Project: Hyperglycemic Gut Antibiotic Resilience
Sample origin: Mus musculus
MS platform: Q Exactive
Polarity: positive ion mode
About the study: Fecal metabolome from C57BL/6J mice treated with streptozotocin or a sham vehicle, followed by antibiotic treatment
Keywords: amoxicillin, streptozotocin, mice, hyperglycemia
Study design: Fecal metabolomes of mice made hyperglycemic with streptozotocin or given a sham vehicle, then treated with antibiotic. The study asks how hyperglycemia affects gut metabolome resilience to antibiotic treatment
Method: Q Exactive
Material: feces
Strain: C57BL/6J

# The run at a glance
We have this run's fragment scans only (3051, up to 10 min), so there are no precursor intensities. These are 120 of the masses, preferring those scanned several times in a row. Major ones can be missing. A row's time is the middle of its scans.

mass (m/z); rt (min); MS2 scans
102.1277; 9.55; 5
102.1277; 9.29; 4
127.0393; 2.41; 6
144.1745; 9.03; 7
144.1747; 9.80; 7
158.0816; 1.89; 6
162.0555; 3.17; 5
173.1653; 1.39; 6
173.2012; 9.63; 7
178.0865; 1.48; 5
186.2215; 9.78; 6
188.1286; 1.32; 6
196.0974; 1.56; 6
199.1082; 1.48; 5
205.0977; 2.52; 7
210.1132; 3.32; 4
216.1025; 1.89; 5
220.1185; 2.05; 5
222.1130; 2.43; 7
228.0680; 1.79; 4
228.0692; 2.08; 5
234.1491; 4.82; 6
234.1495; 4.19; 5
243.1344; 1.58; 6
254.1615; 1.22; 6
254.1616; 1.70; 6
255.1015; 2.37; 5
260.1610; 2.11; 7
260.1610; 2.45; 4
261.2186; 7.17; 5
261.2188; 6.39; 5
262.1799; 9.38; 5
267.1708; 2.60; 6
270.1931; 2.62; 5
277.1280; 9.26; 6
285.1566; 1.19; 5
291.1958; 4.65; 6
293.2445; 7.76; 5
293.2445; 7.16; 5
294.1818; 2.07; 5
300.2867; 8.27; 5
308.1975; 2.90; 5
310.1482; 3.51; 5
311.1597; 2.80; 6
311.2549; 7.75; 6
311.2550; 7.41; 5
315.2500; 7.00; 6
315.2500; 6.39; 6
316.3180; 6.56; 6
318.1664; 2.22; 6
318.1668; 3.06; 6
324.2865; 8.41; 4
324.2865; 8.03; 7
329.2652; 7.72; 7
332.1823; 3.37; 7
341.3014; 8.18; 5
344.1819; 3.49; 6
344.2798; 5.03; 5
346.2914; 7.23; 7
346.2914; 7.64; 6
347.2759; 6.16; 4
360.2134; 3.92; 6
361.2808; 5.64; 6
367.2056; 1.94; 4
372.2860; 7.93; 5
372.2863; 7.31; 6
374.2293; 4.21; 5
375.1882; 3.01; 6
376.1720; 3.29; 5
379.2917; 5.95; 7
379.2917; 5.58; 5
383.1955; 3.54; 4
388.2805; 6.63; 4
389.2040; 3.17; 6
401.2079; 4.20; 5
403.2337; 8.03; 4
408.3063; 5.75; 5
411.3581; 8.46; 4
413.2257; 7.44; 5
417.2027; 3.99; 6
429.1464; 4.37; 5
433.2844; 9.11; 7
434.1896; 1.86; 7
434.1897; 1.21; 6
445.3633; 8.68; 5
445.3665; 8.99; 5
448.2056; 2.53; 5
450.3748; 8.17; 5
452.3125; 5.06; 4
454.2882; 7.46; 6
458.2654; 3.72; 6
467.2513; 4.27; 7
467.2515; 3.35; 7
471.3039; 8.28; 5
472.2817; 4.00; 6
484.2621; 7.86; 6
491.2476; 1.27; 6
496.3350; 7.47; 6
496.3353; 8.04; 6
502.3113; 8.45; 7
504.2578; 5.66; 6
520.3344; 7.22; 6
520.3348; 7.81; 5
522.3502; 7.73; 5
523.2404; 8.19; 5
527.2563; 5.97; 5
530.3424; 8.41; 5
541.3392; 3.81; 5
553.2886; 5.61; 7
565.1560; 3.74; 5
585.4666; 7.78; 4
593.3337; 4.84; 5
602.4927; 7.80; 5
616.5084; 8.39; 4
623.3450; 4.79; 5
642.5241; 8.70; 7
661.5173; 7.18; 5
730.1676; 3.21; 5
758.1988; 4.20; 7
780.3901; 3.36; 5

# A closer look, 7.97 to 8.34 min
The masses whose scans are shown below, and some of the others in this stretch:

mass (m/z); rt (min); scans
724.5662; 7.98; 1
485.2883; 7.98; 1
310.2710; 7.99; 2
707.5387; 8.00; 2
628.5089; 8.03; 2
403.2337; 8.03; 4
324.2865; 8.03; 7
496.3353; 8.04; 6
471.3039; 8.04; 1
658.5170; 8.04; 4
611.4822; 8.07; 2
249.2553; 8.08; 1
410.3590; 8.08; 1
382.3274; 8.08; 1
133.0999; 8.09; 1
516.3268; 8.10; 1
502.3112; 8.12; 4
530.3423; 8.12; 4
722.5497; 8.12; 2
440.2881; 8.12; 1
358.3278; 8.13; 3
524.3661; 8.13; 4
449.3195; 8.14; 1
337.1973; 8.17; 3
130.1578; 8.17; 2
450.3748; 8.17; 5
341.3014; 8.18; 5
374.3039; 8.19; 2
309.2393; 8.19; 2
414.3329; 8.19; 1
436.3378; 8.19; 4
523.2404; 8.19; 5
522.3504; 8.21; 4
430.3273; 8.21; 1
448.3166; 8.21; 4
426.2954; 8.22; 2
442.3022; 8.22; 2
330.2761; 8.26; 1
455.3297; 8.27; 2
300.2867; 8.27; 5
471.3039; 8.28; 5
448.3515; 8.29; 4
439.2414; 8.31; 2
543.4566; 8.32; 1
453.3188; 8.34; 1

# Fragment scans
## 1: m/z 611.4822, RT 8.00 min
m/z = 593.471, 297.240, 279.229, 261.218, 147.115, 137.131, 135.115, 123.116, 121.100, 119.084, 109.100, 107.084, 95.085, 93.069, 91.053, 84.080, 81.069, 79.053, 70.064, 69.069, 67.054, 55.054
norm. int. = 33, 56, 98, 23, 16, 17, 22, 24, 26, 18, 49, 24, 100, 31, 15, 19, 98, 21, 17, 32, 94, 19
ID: Neutral losses: H2O to 593.471. Low-mass fragments fit 84.080 C5H10N+, 70.064 C4H8N+, 69.069 C5H9+, 55.054 C4H7+. Formula candidates: C38H63N2O4+ 0.10. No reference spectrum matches.

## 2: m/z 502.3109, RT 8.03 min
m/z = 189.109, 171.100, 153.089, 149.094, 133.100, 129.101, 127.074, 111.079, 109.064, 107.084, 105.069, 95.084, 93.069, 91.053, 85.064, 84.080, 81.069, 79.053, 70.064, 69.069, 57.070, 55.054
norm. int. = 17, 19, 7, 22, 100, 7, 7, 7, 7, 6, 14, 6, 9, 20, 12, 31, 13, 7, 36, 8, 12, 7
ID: Composition C29H44NO6+; not identified further. (p = 1.00).
Peaks: 55.054: C4H7+; 57.070: C4H9+; 69.069: C5H9+; 79.053: C6H7+; 81.069: C6H9+; 85.064: C5H9O+; 91.053: C7H7+; 93.069: C7H9+; 95.084: C7H11+; 105.069: C8H9+; 107.084: C8H11+; 109.064: C7H9O+; 111.079: C7H11O+; 127.074: C7H11O2+; 133.100: C10H13+; 149.094: C10H13O+; 153.089: C9H13O2+; 171.100: C9H15O3+

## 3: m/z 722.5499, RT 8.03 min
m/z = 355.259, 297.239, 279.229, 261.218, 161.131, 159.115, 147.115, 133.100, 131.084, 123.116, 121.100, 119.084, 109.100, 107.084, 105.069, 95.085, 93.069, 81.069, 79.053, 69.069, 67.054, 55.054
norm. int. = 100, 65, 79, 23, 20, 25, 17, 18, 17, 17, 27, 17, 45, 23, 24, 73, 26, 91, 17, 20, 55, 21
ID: Low-mass fragments fit 69.069 C5H9+, 55.054 C4H7+. Formula: undetermined. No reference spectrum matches.

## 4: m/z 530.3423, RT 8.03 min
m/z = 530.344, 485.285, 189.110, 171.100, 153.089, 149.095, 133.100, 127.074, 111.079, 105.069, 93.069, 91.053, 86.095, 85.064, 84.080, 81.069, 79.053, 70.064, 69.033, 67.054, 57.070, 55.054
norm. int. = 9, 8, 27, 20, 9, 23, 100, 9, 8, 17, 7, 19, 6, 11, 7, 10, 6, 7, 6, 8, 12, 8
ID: Ion C31H48NO6+, likely [M+NH4]+ of C31H44O6; structure open. (p = 0.88). Likely class: Benzene and substituted derivatives.
Peaks: 55.054: C4H7+; 57.070: C4H9+; 67.054: C5H7+; 69.033: C4H5O+; 79.053: C6H7+; 81.069: C6H9+; 85.064: C5H9O+; 91.053: C7H7+; 93.069: C7H9+; 105.069: C8H9+; 111.079: C7H11O+; 127.074: C7H11O2+; 133.100: C10H13+; 149.095: C10H13O+; 153.089: C9H13O2+; 171.100: C9H15O3+; 189.110: C9H17O4+; 485.285: C29H41O6+ (C2H7N lost); 530.344: C31H48NO6+ precursor

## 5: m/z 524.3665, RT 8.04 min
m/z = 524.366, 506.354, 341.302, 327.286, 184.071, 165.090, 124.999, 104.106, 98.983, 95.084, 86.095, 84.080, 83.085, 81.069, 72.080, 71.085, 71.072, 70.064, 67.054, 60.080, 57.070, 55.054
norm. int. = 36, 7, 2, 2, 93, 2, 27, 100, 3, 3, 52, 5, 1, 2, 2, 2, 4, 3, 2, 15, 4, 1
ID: C26H55NO7P, seen as [M]+: LPC 18:0. The spectrum gives chain length, not branching or attachment site. Compound class: lysophosphatidylcholine.
Peaks: 60.080: C3H10N+; 86.095: C5H12N+; 104.106: C5H14NO+; 124.999: C2H6O4P+; 184.071: C5H15NO4P+; 524.366: C26H55NO7P+ precursor

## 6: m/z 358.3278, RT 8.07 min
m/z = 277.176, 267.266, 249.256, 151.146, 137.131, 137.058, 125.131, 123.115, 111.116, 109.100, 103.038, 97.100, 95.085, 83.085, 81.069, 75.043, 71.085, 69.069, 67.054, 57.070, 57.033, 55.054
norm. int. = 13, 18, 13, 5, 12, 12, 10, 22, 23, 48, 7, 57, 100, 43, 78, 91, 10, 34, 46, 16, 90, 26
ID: Ion C21H44NO3+, likely [M+NH4]+ of C21H40O3; structure open. This scan alone may not settle the call. (p = 0.83).
Peaks: 55.054: C4H7+; 57.033: C3H5O+; 57.070: C4H9+; 67.054: C5H7+; 69.069: C5H9+; 71.085: C5H11+; 75.043: C3H7O2+; 81.069: C6H9+; 83.085: C6H11+; 95.085: C7H11+; 97.100: C7H13+; 103.038: C4H7O3+; 109.100: C8H13+; 111.116: C8H15+; 123.115: C9H15+; 125.131: C9H17+; 137.131: C10H17+; 151.146: C11H19+; 249.256: C18H33+; 267.266: C18H35O+ (C3H9NO2 lost)

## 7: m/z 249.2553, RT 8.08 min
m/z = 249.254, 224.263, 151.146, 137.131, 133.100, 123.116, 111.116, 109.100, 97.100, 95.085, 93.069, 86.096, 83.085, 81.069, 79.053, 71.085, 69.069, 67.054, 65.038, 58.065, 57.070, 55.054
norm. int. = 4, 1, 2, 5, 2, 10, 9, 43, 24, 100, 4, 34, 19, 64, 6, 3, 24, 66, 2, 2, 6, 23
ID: Low-mass fragments fit 111.116 C8H15+, 97.100 C7H13+, 83.085 C6H11+, 69.069 C5H9+, 57.070 C4H9+, 55.054 C4H7+. Formula: undetermined. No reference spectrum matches.

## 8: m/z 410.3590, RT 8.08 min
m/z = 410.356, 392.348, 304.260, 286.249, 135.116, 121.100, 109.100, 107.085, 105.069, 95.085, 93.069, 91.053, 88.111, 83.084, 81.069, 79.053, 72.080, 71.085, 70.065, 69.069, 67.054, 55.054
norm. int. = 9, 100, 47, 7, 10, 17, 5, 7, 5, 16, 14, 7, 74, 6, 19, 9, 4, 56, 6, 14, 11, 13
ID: Neutral losses: H2O to 392.348. Formula candidates: C25H48NO3+ 0.86. Top candidate: [M+H]+ of C25H47NO3. If C25H48NO3+: assigned product ions: 392.348 C25H46NO2+, 135.116 C10H15+, 121.100 C9H13+, 109.100 C8H13+, 107.085 C8H11+, 105.069 C8H9+, 95.085 C7H11+, 93.069 C7H9+, 91.053 C7H7+, 88.111 C5H14N+, 83.084 C6H11+, 81.069 C6H9+, 79.053 C6H7+, 72.080 C4H10N+, 71.085 C5H11+, 70.065 C4H8N+, 69.069 C5H9+, 67.054 C5H7+, 55.054 C4H7+. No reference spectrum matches.

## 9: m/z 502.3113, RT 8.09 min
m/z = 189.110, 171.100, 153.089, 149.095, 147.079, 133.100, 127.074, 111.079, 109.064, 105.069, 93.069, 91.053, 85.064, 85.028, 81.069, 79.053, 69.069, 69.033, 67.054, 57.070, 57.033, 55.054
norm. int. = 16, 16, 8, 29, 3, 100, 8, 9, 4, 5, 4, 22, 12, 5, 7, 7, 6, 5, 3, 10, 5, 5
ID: Level 3: C29H40O6 | [M+NH4]+ | CCCc1ccc(C2OC(C(O)CO)C3OC(c4ccc(CCC)cc4)OC(CCC)C3O2)cc1 or isomer. Belongs to Benzenoids > Benzene and substituted derivatives.
Peaks: 79.053: C6H7+; 85.064: C5H9O+; 91.053: C7H7+; 105.069: C8H9+; 109.064: C7H9O+; 133.100: C10H13+; 147.079: C10H11O+; 149.095: C10H13O+; 153.089: C9H13O2+; 171.100: C9H15O3+; 189.110: C9H17O4+

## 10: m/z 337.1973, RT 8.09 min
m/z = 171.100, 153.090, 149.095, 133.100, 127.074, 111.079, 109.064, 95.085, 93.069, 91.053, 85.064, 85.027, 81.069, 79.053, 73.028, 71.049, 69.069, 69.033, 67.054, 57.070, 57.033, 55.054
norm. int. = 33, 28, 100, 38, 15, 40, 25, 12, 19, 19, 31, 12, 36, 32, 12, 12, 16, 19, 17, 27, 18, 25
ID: Ion C19H29O5+, likely [M+H]+ of C19H28O5; structure open. This scan alone may not settle the call. (p = 0.82).
Peaks: 55.054: C4H7+; 57.033: C3H5O+; 57.070: C4H9+; 67.054: C5H7+; 69.033: C4H5O+; 69.069: C5H9+; 71.049: C4H7O+; 73.028: C3H5O2+; 79.053: C6H7+; 81.069: C6H9+; 85.027: C4H5O2+; 85.064: C5H9O+; 91.053: C7H7+; 93.069: C7H9+; 95.085: C7H11+; 109.064: C7H9O+; 111.079: C7H11O+; 127.074: C7H11O2+; 133.100: C10H13+; 149.095: C10H13O+; 153.090: C9H13O2+; 171.100: C9H15O3+

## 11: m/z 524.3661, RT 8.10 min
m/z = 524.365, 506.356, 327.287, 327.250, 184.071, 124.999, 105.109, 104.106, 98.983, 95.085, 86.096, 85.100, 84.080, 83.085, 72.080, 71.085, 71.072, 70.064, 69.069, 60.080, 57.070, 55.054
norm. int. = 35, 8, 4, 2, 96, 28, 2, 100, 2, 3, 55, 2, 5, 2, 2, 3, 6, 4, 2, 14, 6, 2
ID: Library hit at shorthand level: LPC 18:0 | C26H55NO7P | [M]+. Branching and the place of the chain on the backbone are not determined. (lysophosphatidylcholine).
Peaks: 60.080: C3H10N+; 86.096: C5H12N+; 104.106: C5H14NO+; 124.999: C2H6O4P+; 184.071: C5H15NO4P+; 524.365: C26H55NO7P+ precursor

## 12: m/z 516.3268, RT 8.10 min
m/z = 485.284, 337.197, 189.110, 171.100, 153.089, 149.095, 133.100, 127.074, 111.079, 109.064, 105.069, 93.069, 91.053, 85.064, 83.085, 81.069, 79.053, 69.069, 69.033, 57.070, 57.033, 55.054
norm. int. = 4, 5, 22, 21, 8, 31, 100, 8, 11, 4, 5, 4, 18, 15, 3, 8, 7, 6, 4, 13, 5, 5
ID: Ion formula probably C30H46NO6+. This scan alone may not settle the call. (p = 0.73).
Peaks: 55.054: C4H7+; 57.033: C3H5O+; 57.070: C4H9+; 69.033: C4H5O+; 69.069: C5H9+; 79.053: C6H7+; 81.069: C6H9+; 85.064: C5H9O+; 91.053: C7H7+; 105.069: C8H9+; 109.064: C7H9O+; 111.079: C7H11O+; 127.074: C7H11O2+; 133.100: C10H13+; 149.095: C10H13O+; 153.089: C9H13O2+; 171.100: C9H15O3+; 189.110: C9H17O4+; 337.197: C19H29O5+; 485.284: C29H41O6+ (CH5N lost)

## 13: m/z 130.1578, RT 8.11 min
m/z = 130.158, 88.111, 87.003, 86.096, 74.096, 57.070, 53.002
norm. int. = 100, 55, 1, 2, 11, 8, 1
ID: Composition C8H20N+; not identified further. (p = 1.00). Likely class: Organonitrogen compounds.
Peaks: 57.070: C4H9+ (C4H11N lost); 74.096: C4H12N+ (C4H8 lost); 88.111: C5H14N+ (C3H6 lost); 130.158: C8H20N+ precursor

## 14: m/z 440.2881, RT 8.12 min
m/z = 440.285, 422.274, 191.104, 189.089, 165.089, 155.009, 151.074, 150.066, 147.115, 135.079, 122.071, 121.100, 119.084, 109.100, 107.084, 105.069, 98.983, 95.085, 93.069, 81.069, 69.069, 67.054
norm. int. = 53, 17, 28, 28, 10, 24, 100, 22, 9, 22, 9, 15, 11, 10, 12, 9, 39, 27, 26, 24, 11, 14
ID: Neutral losses: H2O to 422.274. Low-mass fragments fit 69.069 C5H9+. Formula: undetermined. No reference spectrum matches.

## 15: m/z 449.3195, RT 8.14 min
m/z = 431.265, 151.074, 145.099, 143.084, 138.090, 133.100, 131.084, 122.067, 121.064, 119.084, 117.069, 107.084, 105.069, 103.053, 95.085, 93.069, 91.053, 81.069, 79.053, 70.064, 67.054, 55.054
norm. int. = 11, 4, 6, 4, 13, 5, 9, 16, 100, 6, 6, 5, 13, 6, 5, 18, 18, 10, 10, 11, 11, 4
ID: Ion formula probably C28H43NNaO2+. The selected precursor is its M+1 isotope peak. (p = 0.73)

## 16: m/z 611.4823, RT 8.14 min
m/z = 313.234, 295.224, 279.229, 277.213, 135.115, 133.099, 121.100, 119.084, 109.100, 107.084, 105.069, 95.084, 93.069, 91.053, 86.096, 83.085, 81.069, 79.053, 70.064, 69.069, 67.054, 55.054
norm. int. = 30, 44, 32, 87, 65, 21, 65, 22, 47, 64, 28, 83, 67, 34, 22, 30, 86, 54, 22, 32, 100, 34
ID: Low-mass fragments fit 86.096 C5H12N+, 83.085 C6H11+, 70.064 C4H8N+, 69.069 C5H9+, 55.054 C4H7+. Formula: undetermined. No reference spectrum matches.

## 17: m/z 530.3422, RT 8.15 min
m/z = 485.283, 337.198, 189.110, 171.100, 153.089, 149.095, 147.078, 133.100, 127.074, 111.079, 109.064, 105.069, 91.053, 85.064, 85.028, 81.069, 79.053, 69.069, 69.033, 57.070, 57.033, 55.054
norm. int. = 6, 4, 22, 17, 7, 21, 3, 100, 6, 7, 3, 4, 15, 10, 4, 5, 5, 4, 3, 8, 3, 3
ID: Ion C31H48NO6+, likely [M+NH4]+ of C31H44O6; structure open. (p = 0.90). Likely class: Benzene and substituted derivatives.
Peaks: 57.070: C4H9+; 69.069: C5H9+; 79.053: C6H7+; 81.069: C6H9+; 85.064: C5H9O+; 91.053: C7H7+; 111.079: C7H11O+; 127.074: C7H11O2+; 133.100: C10H13+; 149.095: C10H13O+; 153.089: C9H13O2+; 171.100: C9H15O3+; 189.110: C9H17O4+; 337.198: C19H29O5+

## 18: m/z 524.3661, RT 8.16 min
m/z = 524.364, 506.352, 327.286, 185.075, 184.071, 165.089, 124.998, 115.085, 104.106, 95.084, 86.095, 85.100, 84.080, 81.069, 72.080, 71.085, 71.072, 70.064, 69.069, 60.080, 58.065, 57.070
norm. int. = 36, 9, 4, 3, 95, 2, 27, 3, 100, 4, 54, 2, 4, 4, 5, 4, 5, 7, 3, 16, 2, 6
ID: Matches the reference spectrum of LPC 18:0: C26H55NO7P, ion [M]+. The spectrum gives chain length, not branching or attachment site. (lysophosphatidylcholine).
Peaks: 60.080: C3H10N+; 86.095: C5H12N+; 104.106: C5H14NO+; 124.998: C2H6O4P+; 184.071: C5H15NO4P+

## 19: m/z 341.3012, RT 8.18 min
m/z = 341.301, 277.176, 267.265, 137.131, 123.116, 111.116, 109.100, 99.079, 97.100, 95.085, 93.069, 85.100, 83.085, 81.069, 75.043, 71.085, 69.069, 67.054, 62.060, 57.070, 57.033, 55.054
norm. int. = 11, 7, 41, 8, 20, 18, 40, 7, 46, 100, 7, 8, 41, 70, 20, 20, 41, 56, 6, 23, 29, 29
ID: Elutes with scan 6, and together they fit one molecule, C21H40O3, as [M+NH4]+ there and [M+H]+ here. That would make the ion C21H41O3+.
Peaks: 55.054: C4H7+; 57.033: C3H5O+; 57.070: C4H9+; 67.054: C5H7+; 69.069: C5H9+; 71.085: C5H11+; 75.043: C3H7O2+; 81.069: C6H9+; 83.085: C6H11+; 85.100: C6H13+; 93.069: C7H9+; 95.085: C7H11+; 97.100: C7H13+; 99.079: C6H11O+; 109.100: C8H13+; 111.116: C8H15+; 123.116: C9H15+; 137.131: C10H17+; 267.265: C18H35O+ (C3H6O2 lost)

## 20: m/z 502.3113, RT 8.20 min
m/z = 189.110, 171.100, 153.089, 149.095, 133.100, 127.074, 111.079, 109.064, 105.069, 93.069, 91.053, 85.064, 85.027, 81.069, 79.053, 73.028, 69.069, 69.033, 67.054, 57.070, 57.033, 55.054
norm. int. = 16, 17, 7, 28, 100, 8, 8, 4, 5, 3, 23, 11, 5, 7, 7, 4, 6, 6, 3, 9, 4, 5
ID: C29H40O6, [M+NH4]+: CCCc1ccc(C2OC(C(O)CO)C3OC(c4ccc(CCC)cc4)OC(CCC)C3O2)cc1 or an isomer (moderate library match). (Benzenoids / Benzene and substituted derivatives).
Peaks: 79.053: C6H7+; 85.064: C5H9O+; 91.053: C7H7+; 105.069: C8H9+; 109.064: C7H9O+; 133.100: C10H13+; 149.095: C10H13O+; 153.089: C9H13O2+; 171.100: C9H15O3+; 189.110: C9H17O4+

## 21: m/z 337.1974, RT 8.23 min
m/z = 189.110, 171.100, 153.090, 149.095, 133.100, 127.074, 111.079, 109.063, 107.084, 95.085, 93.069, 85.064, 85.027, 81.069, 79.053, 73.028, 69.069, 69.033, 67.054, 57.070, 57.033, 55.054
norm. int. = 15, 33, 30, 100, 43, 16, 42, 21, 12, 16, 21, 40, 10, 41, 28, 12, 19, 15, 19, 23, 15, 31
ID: Ion C19H29O5+, likely [M+H]+ of C19H28O5; structure open. This scan alone may not settle the call. (p = 0.77).
Peaks: 55.054: C4H7+; 57.033: C3H5O+; 57.070: C4H9+; 67.054: C5H7+; 69.033: C4H5O+; 69.069: C5H9+; 73.028: C3H5O2+; 79.053: C6H7+; 81.069: C6H9+; 85.027: C4H5O2+; 85.064: C5H9O+; 93.069: C7H9+; 95.085: C7H11+; 107.084: C8H11+; 109.063: C7H9O+; 111.079: C7H11O+; 127.074: C7H11O2+; 133.100: C10H13+; 149.095: C10H13O+; 153.090: C9H13O2+; 171.100: C9H15O3+; 189.110: C9H17O4+

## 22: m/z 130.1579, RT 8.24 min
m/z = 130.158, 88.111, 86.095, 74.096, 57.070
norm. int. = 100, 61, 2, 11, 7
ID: Composition C8H20N+; not identified further. (p = 0.96). Likely class: Organonitrogen compounds. This scan alone may not settle the call.
Peaks: 57.070: C4H9+ (C4H11N lost); 74.096: C4H12N+ (C4H8 lost); 88.111: C5H14N+ (C3H6 lost); 130.158: C8H20N+ precursor

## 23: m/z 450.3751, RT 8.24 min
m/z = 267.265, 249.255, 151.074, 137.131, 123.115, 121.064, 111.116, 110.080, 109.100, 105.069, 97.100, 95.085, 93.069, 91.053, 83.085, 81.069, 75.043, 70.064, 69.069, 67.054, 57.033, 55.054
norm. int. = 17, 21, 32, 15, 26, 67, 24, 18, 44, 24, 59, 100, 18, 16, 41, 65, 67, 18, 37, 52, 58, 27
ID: Ion C24H52NO6+, likely [M+NH4]+ of C24H48O6; structure open. (p = 0.93).
Peaks: 55.054: C4H7+; 57.033: C3H5O+; 67.054: C5H7+; 69.069: C5H9+; 75.043: C3H7O2+; 81.069: C6H9+; 83.085: C6H11+; 91.053: C7H7+; 93.069: C7H9+; 95.085: C7H11+; 97.100: C7H13+; 105.069: C8H9+; 109.100: C8H13+; 111.116: C8H15+; 121.064: C8H9O+; 123.115: C9H15+; 137.131: C10H17+; 151.074: C9H11O2+

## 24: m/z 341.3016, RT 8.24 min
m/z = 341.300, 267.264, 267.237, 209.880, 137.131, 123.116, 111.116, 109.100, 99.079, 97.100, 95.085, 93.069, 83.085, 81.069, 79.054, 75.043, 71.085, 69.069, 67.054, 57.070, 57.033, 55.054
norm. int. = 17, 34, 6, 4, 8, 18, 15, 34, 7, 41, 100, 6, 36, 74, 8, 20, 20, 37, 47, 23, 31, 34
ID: Comes out with scan 6, and together they fit one molecule, C21H40O3, as [M+NH4]+ there and [M+H]+ here. The ion is then C21H41O3+.
Peaks: 55.054: C4H7+; 57.033: C3H5O+; 57.070: C4H9+; 67.054: C5H7+; 69.069: C5H9+; 71.085: C5H11+; 75.043: C3H7O2+; 79.054: C6H7+; 81.069: C6H9+; 83.085: C6H11+; 93.069: C7H9+; 95.085: C7H11+; 97.100: C7H13+; 99.079: C6H11O+; 109.100: C8H13+; 111.116: C8H15+; 123.116: C9H15+; 137.131: C10H17+

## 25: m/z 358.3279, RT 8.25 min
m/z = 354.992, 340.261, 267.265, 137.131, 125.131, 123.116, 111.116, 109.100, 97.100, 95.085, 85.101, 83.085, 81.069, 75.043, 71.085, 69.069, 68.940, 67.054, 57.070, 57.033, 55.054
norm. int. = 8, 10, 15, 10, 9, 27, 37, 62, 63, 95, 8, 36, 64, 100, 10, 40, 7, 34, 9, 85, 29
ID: Ion C21H44NO3+, likely [M+NH4]+ of C21H40O3; structure open. This scan alone may not settle the call. (p = 0.77).
Peaks: 55.054: C4H7+; 57.033: C3H5O+; 57.070: C4H9+; 67.054: C5H7+; 69.069: C5H9+; 71.085: C5H11+; 75.043: C3H7O2+; 81.069: C6H9+; 83.085: C6H11+; 85.101: C6H13+; 95.085: C7H11+; 97.100: C7H13+; 109.100: C8H13+; 111.116: C8H15+; 123.116: C9H15+; 125.131: C9H17+; 137.131: C10H17+; 267.265: C18H35O+ (C3H9NO2 lost)

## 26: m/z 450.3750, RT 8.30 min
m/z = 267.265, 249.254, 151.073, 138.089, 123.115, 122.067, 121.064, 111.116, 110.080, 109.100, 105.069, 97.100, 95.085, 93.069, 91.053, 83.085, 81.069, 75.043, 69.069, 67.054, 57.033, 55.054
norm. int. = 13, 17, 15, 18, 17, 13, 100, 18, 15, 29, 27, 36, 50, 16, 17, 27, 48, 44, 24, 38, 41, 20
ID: Ion C24H52NO6+, likely [M+NH4]+ of C24H48O6; structure open. This scan alone may not settle the call. (p = 0.84).
Peaks: 55.054: C4H7+; 57.033: C3H5O+; 67.054: C5H7+; 69.069: C5H9+; 75.043: C3H7O2+; 81.069: C6H9+; 83.085: C6H11+; 91.053: C7H7+; 93.069: C7H9+; 95.085: C7H11+; 97.100: C7H13+; 105.069: C8H9+; 109.100: C8H13+; 111.116: C8H15+; 121.064: C8H9O+; 123.115: C9H15+

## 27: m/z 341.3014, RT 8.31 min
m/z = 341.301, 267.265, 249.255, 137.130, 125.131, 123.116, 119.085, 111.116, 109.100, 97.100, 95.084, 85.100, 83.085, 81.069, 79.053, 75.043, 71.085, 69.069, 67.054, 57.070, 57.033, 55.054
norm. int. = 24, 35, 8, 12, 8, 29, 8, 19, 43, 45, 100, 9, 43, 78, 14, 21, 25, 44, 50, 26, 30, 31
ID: This mass peaks at the same time as that of scan 6, and together they fit one molecule, C21H40O3, as [M+NH4]+ there and [M+H]+ here. That would make the ion C21H41O3+.
Peaks: 55.054: C4H7+; 57.033: C3H5O+; 57.070: C4H9+; 67.054: C5H7+; 69.069: C5H9+; 71.085: C5H11+; 75.043: C3H7O2+; 79.053: C6H7+; 81.069: C6H9+; 83.085: C6H11+; 85.100: C6H13+; 95.084: C7H11+; 97.100: C7H13+; 109.100: C8H13+; 111.116: C8H15+; 119.085: C9H11+; 123.116: C9H15+; 125.131: C9H17+; 249.255: C18H33+ (C3H8O3 lost); 267.265: C18H35O+ (C3H6O2 lost)

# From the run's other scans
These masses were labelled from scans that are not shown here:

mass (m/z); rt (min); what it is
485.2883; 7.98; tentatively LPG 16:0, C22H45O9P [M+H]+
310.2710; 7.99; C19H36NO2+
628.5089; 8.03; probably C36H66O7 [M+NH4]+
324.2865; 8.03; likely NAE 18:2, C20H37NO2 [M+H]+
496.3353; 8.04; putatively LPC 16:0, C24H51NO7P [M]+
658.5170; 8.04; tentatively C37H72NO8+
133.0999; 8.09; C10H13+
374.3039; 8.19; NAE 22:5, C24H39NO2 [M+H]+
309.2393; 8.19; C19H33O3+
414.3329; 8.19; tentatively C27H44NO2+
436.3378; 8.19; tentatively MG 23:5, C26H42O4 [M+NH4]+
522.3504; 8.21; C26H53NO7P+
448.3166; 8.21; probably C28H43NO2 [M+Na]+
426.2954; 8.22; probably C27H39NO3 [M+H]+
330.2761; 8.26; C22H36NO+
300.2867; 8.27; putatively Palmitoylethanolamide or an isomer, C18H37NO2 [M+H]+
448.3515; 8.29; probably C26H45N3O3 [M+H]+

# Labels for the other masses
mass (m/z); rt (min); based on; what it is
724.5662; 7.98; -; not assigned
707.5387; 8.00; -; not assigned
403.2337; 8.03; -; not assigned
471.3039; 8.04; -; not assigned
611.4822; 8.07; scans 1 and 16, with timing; probably [M+H]+ of the molecule that gives 628.5089 (C36H66O7)
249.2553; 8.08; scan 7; not assigned
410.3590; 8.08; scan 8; not assigned
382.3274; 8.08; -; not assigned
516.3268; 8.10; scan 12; tentatively C30H46NO6+
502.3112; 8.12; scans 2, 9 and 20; tentatively CCCc1ccc(C2OC(C(O)CO)C3OC(c4ccc(CCC)cc4)OC(CCC)C3O2)cc1 or an isomer, C29H40O6 [M+NH4]+
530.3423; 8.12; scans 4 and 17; probably C31H44O6 [M+NH4]+
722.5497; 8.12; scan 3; not assigned
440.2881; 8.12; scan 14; not assigned
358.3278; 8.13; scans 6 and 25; probably C21H40O3 [M+NH4]+
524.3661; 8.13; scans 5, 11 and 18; putatively LPC 18:0, C26H55NO7P [M]+
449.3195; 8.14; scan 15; perhaps an isotope peak of C28H43NNaO2+
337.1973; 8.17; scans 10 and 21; probably C19H28O5 [M+H]+
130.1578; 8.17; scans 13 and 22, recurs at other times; C8H20N+ (perhaps background, or a peak's tail)
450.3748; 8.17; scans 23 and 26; probably C24H48O6 [M+NH4]+
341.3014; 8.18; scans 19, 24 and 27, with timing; probably [M+H]+ of the molecule that gives 358.3278 (C21H40O3)
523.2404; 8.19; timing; probably [M+K]+ of the molecule that gives 502.3112 (C29H40O6)
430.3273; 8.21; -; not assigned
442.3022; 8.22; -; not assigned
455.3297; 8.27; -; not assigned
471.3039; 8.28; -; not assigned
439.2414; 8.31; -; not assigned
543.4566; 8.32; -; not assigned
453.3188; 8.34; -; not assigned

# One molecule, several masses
- At 8.03 min, 2 masses probably come from one molecule, C36H66O7: 628.5089 [M+NH4]+ and 611.4822 [M+H]+.
- At 8.12 min, 2 masses probably come from one molecule, tentatively CCCc1ccc(C2OC(C(O)CO)C3OC(c4ccc(CCC)cc4)OC(CCC)C3O2)cc1 or an isomer (C29H40O6): 502.3112 [M+NH4]+ and 523.2404 [M+K]+.
- At 8.13 min, 2 masses probably come from one molecule, C21H40O3: 358.3278 [M+NH4]+ and 341.3014 [M+H]+.